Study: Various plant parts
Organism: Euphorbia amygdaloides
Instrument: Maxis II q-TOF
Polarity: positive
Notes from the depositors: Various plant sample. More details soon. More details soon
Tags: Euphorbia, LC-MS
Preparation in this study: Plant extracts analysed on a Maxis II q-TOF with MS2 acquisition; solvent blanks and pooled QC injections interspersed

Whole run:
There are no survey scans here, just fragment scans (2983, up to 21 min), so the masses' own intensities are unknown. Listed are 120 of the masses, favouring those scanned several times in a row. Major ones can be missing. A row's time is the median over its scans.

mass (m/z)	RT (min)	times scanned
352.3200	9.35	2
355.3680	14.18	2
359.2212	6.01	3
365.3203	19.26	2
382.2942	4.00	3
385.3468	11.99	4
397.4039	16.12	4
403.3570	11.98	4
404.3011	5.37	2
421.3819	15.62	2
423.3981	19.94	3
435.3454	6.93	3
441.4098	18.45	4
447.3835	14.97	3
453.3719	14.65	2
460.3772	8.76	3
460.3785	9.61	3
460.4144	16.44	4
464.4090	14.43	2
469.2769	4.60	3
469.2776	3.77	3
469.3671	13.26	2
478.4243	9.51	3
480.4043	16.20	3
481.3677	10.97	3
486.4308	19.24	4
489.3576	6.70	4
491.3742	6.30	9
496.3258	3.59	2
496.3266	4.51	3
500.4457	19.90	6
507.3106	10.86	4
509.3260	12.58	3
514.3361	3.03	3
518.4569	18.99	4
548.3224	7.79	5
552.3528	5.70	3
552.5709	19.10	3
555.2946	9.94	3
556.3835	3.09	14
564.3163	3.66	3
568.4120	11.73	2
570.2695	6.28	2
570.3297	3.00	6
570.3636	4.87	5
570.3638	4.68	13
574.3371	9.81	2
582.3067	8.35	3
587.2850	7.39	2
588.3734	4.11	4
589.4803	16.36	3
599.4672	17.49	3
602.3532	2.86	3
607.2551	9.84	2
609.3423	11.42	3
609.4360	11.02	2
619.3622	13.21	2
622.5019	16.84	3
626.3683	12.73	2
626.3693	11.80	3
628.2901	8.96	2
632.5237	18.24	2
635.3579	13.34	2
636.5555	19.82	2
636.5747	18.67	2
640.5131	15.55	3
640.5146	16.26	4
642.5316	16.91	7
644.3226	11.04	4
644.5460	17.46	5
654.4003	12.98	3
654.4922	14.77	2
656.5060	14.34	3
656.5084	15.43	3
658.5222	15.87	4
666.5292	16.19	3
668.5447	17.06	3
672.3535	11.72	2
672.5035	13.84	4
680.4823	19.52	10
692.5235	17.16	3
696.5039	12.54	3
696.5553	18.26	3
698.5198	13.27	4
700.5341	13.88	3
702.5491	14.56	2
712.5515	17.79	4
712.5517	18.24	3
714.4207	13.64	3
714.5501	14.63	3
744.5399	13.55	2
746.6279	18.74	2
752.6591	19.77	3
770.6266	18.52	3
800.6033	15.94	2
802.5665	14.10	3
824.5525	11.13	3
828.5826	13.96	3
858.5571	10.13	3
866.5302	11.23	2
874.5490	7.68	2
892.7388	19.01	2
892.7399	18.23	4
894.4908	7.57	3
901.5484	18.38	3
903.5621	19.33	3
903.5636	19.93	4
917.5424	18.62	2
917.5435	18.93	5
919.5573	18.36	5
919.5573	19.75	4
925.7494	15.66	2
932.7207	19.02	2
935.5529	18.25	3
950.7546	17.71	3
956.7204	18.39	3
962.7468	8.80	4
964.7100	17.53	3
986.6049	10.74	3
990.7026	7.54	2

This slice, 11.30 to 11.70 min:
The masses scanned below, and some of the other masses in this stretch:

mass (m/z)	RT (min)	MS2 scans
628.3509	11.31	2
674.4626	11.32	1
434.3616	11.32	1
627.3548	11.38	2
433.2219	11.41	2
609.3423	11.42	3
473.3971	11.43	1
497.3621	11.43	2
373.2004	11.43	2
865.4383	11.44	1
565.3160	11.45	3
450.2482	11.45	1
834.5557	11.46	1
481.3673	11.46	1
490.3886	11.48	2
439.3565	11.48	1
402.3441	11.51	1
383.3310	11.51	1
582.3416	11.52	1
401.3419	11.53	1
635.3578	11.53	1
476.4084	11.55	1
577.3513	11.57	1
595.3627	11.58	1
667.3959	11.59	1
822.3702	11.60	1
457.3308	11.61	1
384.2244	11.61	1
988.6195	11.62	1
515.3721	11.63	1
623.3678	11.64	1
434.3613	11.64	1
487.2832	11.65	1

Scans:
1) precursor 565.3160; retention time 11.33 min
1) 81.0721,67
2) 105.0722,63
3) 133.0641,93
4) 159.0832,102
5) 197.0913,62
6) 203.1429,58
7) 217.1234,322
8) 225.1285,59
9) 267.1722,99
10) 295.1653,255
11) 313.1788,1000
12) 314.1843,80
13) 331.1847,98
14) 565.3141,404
Best ion formula, uncertain: C34H45O7+. This ion alone may not settle the call. (p = 0.63).
Annotated peaks: m/z 133.0641 C9H9O+ | m/z 267.1722 C19H23O+ | m/z 313.1788 C20H25O3+ | m/z 565.3141 precursor

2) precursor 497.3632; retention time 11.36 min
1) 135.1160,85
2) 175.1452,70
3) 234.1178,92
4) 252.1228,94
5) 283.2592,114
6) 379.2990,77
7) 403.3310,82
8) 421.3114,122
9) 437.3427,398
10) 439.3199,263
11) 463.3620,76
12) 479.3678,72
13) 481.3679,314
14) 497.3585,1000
The ion is C32H49O4+. A better scan would help confirm this.

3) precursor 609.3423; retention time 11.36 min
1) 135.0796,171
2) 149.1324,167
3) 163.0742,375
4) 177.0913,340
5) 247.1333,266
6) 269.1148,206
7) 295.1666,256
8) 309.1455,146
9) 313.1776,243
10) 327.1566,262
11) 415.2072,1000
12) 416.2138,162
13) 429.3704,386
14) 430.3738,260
By mass alone: 149.1324 C11H17+, 135.0796 C9H11O+.

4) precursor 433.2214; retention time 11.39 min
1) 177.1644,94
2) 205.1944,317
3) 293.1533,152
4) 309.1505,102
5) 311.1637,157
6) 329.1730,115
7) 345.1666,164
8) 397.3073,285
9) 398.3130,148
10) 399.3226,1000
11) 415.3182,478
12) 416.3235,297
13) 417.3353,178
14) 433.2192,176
Best ion formula, uncertain: C24H33O7+. Some main peaks are unassigned, so the spectrum may be mixed.

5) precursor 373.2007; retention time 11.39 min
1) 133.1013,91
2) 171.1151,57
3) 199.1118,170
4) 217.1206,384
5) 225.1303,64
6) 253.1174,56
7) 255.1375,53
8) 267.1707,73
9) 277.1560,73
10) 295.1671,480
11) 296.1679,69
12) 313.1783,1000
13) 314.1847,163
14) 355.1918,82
Likely formula C22H28O5 ([M+H]+, ion C22H29O5+). (p = 0.82).
Annotated peaks: m/z 171.1151 C13H15+ | m/z 217.1206 C14H17O2+ | m/z 255.1375 C17H19O2+ | m/z 277.1560 C20H21O+ | m/z 295.1671 C20H23O2+ (C2H6O3 lost) | m/z 313.1783 C20H25O3+ (C2H4O2 lost)

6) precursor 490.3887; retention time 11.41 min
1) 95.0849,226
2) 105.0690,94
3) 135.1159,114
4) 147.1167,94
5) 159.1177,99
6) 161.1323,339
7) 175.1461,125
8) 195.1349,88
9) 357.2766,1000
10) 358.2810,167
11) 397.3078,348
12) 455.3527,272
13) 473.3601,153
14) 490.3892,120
Likely formula C30H48O4 ([M+NH4]+, ion C30H52NO4+). (p = 0.97). Likely class: Prenol lipids.
Annotated peaks: m/z 95.0849 C7H11+ | m/z 105.0690 C8H9+ | m/z 135.1159 C10H15+ | m/z 147.1167 C11H15+ | m/z 357.2766 C24H37O2+ | m/z 397.3078 C27H41O2+ | m/z 473.3601 C30H49O4+ (NH3 lost) | m/z 490.3892 precursor

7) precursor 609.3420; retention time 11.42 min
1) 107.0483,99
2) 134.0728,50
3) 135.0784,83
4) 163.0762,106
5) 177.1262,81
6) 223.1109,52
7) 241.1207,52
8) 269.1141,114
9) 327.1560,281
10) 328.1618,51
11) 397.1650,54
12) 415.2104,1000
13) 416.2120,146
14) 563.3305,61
Best ion formula, uncertain: C37H45N4O4+. (p = 0.57).
Annotated peaks: m/z 107.0483 C7H7O+ | m/z 177.1262 C12H17O+ | m/z 223.1109 C16H15O+ | m/z 241.1207 C16H17O2+ | m/z 269.1141 C15H15N3O2+• | m/z 415.2104 C25H27N4O2+

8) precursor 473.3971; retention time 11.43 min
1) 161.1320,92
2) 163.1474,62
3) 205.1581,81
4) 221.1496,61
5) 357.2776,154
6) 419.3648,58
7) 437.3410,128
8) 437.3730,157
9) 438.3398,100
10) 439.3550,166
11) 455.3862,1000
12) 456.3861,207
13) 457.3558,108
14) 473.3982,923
Likely formula C31H52O3 ([M+H]+, ion C31H53O3+). A better scan would help confirm this. (p = 0.72).
Annotated peaks: m/z 163.1474 C12H19+ | m/z 205.1581 C14H21O+ | m/z 357.2776 C24H37O2+ | m/z 419.3648 C31H47+ (3 H2O lost) | m/z 439.3550 C30H47O2+ | m/z 455.3862 C31H51O2+ (H2O lost) | m/z 473.3982 precursor

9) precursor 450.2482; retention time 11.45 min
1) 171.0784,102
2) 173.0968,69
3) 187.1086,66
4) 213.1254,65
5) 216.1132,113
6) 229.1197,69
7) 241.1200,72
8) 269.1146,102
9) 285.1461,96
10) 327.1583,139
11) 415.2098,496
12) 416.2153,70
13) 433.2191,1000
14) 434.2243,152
Best ion formula, uncertain: C24H36NO7+. (p = 0.66).
Chance of each structure for C24H32O7 [M+NH4]+: Schizandrin, COc1cc2c(c(OC)c1OC)-c1c(cc(OC)c(OC)c1OC)CC(C)(O)C(C)C2 0.19 | something else 0.81
Annotated peaks: m/z 213.1254 C15H17O+ | m/z 216.1132 C14H16O2+• | m/z 241.1200 C16H17O2+ | m/z 285.1461 C18H21O3+ | m/z 415.2098 C24H31O6+ (H2O + NH3 lost) | m/z 433.2191 C24H33O7+ (NH3 lost)

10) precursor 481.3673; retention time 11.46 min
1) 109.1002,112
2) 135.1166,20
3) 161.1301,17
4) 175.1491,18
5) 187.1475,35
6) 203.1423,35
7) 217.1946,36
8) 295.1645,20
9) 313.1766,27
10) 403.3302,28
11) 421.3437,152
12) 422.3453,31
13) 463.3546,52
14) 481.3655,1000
The ion is C32H49O3+. (p = 0.99).
Annotated peaks: m/z 109.1002 C8H13+ | m/z 135.1166 C10H15+ | m/z 187.1475 C14H19+ | m/z 203.1423 C14H19O+ | m/z 217.1946 C16H25+ | m/z 313.1766 C20H25O3+ | m/z 421.3437 C30H45O+ (C2H4O2 lost) | m/z 463.3546 C32H47O2+ (H2O lost) | m/z 481.3655 precursor

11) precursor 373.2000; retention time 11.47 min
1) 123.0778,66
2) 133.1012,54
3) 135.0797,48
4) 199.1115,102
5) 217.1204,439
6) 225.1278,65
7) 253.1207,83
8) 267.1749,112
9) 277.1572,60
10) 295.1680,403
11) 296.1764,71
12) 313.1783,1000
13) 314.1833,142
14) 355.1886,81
Likely formula C22H28O5 ([M+H]+, ion C22H29O5+). (p = 0.83).
Annotated peaks: m/z 135.0797 C9H11O+ | m/z 199.1115 C14H15O+ | m/z 217.1204 C14H17O2+ | m/z 253.1207 C17H17O2+ | m/z 277.1572 C20H21O+ | m/z 295.1680 C20H23O2+ (C2H6O3 lost) | m/z 313.1783 C20H25O3+ (C2H4O2 lost) | m/z 355.1886 C22H27O4+ (H2O lost)

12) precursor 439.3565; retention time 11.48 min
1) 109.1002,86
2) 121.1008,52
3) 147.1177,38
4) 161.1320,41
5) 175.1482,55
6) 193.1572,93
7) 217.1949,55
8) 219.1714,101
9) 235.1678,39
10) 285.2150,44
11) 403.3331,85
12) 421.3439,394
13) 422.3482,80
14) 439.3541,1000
The ion is C30H47O2+. (p = 0.99).
Chance of each structure for C30H46O2 [M+H]+: CC(C)C1CCC2(C)CCC3(C)C(=CCC4C5(C)CCC(=O)C(C)(C=O)C5CCC43C)C12 0.10 | Cornusalterin L, CC(C)=CC1CC(C2CCC3(C)C4=CCC5C(C)(C)C(=O)CCC5(C)C4CCC23C)CO1 0.04 | CC1=CCC2(C=O)CCC3(C)C(CCC4C5(C)CCC(=O)C(C)(C)C5CCC43C)C2C1C 0.04 | something else 0.82
Annotated peaks: m/z 109.1002 C8H13+ | m/z 193.1572 C13H21O+ | m/z 235.1678 C15H23O2+ | m/z 403.3331 C30H43+ (2 H2O lost) | m/z 421.3439 C30H45O+ (H2O lost) | m/z 439.3541 precursor

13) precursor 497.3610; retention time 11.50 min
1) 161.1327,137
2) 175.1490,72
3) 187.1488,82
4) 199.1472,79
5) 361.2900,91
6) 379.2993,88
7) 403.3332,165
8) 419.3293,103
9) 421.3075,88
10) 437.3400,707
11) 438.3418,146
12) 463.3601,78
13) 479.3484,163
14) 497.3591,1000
The ion is C32H49O4+. A better scan would help confirm this. (p = 0.98).
Annotated peaks: m/z 199.1472 C15H19+ | m/z 403.3332 C30H43+ (C2H6O4 lost) | m/z 419.3293 C30H43O+ (C2H6O3 lost) | m/z 421.3075 C29H41O2+ (C3H8O2 lost) | m/z 437.3400 C30H45O2+ (C2H4O2 lost) | m/z 479.3484 C32H47O3+ (H2O lost) | m/z 497.3591 precursor

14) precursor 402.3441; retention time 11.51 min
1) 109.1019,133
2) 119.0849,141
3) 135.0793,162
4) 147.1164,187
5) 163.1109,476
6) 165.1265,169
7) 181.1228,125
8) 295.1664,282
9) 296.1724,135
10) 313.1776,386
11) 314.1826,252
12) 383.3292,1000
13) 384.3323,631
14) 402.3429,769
Likely formula C27H44O2 ([M+H]+, ion C27H45O2+). The selected precursor is its M+1 isotope peak. (p = 0.77)

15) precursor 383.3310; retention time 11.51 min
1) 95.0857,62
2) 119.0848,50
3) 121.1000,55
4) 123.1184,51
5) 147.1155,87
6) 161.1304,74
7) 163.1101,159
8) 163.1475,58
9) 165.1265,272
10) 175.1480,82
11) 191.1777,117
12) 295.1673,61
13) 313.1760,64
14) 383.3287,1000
The ion is C27H43O+. (p = 0.95).
Annotated peaks: m/z 95.0857 C7H11+ | m/z 119.0848 C9H11+ | m/z 147.1155 C11H15+ | m/z 163.1101 C11H15O+ | m/z 163.1475 C12H19+ | m/z 165.1265 C11H17O+ | m/z 175.1480 C13H19+ | m/z 191.1777 C14H23+ | m/z 383.3287 precursor

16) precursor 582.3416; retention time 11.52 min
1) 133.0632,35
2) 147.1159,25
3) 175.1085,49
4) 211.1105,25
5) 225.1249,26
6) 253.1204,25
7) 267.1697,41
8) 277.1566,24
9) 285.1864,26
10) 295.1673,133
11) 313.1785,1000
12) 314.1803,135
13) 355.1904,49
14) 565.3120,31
Likely formula C34H44O7 ([M+NH4]+, ion C34H48NO7+). (p = 0.89). Likely class: Prenol lipids.
Annotated peaks: m/z 295.1673 C20H23O2+ | m/z 313.1785 C20H25O3+

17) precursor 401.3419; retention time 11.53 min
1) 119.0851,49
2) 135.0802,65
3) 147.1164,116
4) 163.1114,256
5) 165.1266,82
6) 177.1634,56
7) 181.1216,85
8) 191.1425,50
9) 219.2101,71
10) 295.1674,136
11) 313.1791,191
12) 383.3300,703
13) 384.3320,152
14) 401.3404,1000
Best ion formula, uncertain: C27H45O2+. (p = 0.71).
Annotated peaks: m/z 119.0851 C9H11+ | m/z 135.0802 C9H11O+ | m/z 147.1164 C11H15+ | m/z 163.1114 C11H15O+ | m/z 165.1266 C11H17O+ | m/z 177.1634 C13H21+ | m/z 181.1216 C11H17O2+ | m/z 191.1425 C13H19O+ | m/z 219.2101 C16H27+ | m/z 383.3300 C27H43O+ (H2O lost) | m/z 401.3404 precursor

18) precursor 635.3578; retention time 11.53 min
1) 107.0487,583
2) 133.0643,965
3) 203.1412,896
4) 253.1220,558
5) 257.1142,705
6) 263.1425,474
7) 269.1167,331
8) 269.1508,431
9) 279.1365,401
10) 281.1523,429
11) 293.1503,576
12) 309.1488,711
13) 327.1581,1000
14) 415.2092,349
By mass alone: 107.0487 C7H7O+.

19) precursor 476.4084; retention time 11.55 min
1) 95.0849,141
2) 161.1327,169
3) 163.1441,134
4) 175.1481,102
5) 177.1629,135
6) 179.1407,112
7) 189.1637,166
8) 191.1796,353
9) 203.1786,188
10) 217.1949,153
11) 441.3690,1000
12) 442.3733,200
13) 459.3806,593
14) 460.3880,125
Likely formula C30H50O3 ([M+NH4]+, ion C30H54NO3+). (p = 0.97).
Annotated peaks: m/z 95.0849 C7H11+ | m/z 175.1481 C13H19+ | m/z 177.1629 C13H21+ | m/z 189.1637 C14H21+ | m/z 203.1786 C15H23+ | m/z 217.1949 C16H25+ | m/z 441.3690 C30H49O2+ (H2O + NH3 lost) | m/z 459.3806 C30H51O3+ (NH3 lost) | m/z 460.3880 C30H52O3+•

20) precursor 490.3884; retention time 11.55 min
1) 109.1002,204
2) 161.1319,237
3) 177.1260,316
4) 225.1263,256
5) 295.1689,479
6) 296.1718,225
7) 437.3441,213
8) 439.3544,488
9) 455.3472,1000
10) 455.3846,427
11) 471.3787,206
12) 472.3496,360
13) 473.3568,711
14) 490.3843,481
The ion is C30H52NO4+.

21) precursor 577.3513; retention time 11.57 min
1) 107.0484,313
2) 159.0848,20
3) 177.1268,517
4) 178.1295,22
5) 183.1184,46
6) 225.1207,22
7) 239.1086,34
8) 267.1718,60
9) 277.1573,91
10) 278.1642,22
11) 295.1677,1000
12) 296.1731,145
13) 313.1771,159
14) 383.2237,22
Best ion formula, uncertain: C36H49O6+. (p = 0.81).
Annotated peaks: m/z 107.0484 C7H7O+ | m/z 177.1268 C12H17O+ | m/z 267.1718 C19H23O+ | m/z 277.1573 C20H21O+ | m/z 295.1677 C20H23O2+ | m/z 313.1771 C20H25O3+

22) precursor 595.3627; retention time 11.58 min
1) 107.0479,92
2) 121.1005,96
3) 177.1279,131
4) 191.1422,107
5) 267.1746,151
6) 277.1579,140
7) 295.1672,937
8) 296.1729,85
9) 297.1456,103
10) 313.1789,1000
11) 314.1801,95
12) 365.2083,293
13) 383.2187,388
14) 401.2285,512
Best ion formula, uncertain: C36H51O7+. (p = 0.81).
Annotated peaks: m/z 107.0479 C7H7O+ | m/z 191.1422 C13H19O+ | m/z 277.1579 C20H21O+ | m/z 295.1672 C20H23O2+ | m/z 297.1456 C19H21O3+ | m/z 313.1789 C20H25O3+ | m/z 365.2083 C24H29O3+ | m/z 383.2187 C24H31O4+ | m/z 401.2285 C24H33O5+

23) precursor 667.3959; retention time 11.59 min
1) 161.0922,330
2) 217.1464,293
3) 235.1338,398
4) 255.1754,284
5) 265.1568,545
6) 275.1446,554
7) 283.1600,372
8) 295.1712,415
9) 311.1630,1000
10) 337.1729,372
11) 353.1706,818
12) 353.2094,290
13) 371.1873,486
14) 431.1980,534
Not annotated.

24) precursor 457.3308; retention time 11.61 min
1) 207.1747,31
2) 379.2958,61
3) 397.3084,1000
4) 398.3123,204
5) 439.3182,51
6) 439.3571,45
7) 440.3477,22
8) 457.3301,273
Precursor loses C2H4O2 to 397.3084. Ranked ion formulas (unconfirmed): C29H45O4+ 0.92. If C29H45O4+: assigned ions: 439.3182 C29H43O3+, 397.3084 C27H41O2+, 379.2958 C27H39O+.

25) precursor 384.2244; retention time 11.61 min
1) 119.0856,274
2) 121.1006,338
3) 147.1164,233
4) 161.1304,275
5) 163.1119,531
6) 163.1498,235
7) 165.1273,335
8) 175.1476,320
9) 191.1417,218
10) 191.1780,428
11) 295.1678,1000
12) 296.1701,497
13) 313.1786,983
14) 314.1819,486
By mass alone: 147.1164 C11H15+, 119.0856 C9H11+.

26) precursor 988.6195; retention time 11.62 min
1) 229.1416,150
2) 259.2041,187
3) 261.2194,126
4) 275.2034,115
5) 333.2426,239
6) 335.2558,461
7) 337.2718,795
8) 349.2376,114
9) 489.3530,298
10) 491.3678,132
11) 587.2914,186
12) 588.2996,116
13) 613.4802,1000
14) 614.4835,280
No annotation.

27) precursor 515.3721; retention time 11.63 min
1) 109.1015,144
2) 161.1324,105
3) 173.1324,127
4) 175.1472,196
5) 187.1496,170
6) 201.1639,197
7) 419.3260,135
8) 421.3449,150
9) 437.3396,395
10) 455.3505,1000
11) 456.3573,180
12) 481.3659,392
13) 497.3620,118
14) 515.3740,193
Best ion formula, uncertain: C32H51O5+. A better scan would help confirm this. (p = 0.86).
Annotated peaks: m/z 109.1015 C8H13+ | m/z 173.1324 C13H17+ | m/z 175.1472 C13H19+ | m/z 421.3449 C30H45O+ (C2H6O4 lost) | m/z 437.3396 C30H45O2+ (C2H6O3 lost) | m/z 455.3505 C30H47O3+ (C2H4O2 lost) | m/z 456.3573 C30H48O3+• | m/z 497.3620 C32H49O4+ (H2O lost) | m/z 515.3740 precursor

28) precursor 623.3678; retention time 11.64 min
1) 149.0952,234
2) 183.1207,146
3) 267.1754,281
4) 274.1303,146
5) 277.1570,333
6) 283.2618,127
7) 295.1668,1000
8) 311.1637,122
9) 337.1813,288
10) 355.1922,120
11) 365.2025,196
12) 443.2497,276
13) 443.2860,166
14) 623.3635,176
Best ion formula, uncertain: C36H51N2O7+. (p = 0.58).
Annotated peaks: m/z 149.0952 C10H13O+ | m/z 274.1303 C15H18N2O3+• | m/z 277.1570 C20H21O+ | m/z 283.2618 C18H35O2+ | m/z 295.1668 C20H23O2+ | m/z 311.1637 C20H23O3+ | m/z 337.1813 C25H23N+• | m/z 355.1922 C25H25NO+• | m/z 443.2497 C25H35N2O5+ | m/z 623.3635 precursor

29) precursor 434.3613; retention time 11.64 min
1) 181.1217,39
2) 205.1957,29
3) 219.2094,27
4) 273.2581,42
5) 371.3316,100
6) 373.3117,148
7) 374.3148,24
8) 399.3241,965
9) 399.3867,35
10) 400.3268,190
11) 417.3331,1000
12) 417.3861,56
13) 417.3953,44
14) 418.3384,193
Best ion formula, uncertain: C27H48NO3+. This ion alone may not settle the call. (p = 0.84).
Annotated peaks: m/z 399.3241 C27H43O2+ (H2O + NH3 lost) | m/z 417.3331 C27H45O3+ (NH3 lost)

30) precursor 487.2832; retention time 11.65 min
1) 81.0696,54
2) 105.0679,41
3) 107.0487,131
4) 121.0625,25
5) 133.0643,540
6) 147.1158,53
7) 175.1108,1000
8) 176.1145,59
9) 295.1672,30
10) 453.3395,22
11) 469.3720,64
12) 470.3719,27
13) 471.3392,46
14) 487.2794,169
Best ion formula, uncertain: C32H39O4+. (p = 0.58).
Annotated peaks: m/z 81.0696 C6H9+ | m/z 107.0487 C7H7O+ | m/z 133.0643 C9H9O+ | m/z 147.1158 C11H15+ | m/z 175.1108 C12H15O+ | m/z 487.2794 precursor

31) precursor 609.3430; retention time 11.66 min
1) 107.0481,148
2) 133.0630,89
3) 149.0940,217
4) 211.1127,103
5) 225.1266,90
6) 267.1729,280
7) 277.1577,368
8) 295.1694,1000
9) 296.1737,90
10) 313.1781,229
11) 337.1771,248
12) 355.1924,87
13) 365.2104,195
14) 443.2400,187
No confident match or formula.

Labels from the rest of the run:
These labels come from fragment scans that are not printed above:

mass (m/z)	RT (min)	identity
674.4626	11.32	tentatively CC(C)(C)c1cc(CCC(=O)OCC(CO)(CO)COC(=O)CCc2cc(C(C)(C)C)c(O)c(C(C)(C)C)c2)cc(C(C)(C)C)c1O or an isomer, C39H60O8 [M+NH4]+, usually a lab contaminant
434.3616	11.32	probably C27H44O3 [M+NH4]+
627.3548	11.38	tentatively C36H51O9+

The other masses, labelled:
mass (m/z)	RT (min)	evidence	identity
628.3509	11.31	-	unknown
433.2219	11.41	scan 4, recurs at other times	tentatively C24H33O7+ (the spectrum may be mixed) (perhaps background, or a peak's tail)
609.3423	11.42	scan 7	tentatively C37H45N4O4+
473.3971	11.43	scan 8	probably C31H52O3 [M+H]+
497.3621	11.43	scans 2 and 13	probably C32H49O4+
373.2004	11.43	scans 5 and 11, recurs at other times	probably C22H28O5 [M+H]+ (perhaps background, or a peak's tail)
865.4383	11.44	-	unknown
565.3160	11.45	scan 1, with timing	probably [M+H]+ of the molecule that gives 582.3416 (C34H44O7)
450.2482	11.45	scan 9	tentatively C24H36NO7+
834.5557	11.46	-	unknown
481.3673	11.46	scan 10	C32H49O3+
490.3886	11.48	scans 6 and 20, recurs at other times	probably C30H48O4 [M+NH4]+ (perhaps background, or a peak's tail)
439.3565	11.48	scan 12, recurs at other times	C30H47O2+ (perhaps background, or a peak's tail)
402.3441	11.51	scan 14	perhaps an isotope peak of C27H45O2+
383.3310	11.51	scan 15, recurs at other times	C27H43O+ (perhaps background, or a peak's tail)
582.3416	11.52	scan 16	probably C34H44O7 [M+NH4]+
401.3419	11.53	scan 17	tentatively C27H45O2+
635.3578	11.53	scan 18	unknown
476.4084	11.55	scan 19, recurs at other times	probably C30H50O3 [M+NH4]+ (perhaps background, or a peak's tail)
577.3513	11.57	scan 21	tentatively C36H49O6+
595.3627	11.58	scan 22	tentatively C36H51O7+
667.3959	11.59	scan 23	unknown
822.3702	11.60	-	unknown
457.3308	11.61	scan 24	unknown
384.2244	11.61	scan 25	unknown
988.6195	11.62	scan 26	unknown
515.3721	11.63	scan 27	tentatively C32H51O5+
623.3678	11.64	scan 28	tentatively C36H51N2O7+
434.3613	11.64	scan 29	tentatively C27H48NO3+
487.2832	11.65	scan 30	tentatively C32H39O4+

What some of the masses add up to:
- At 11.52 min, 2 masses probably come from one molecule, C34H44O7: 582.3416 [M+NH4]+ and 565.3160 [M+H]+.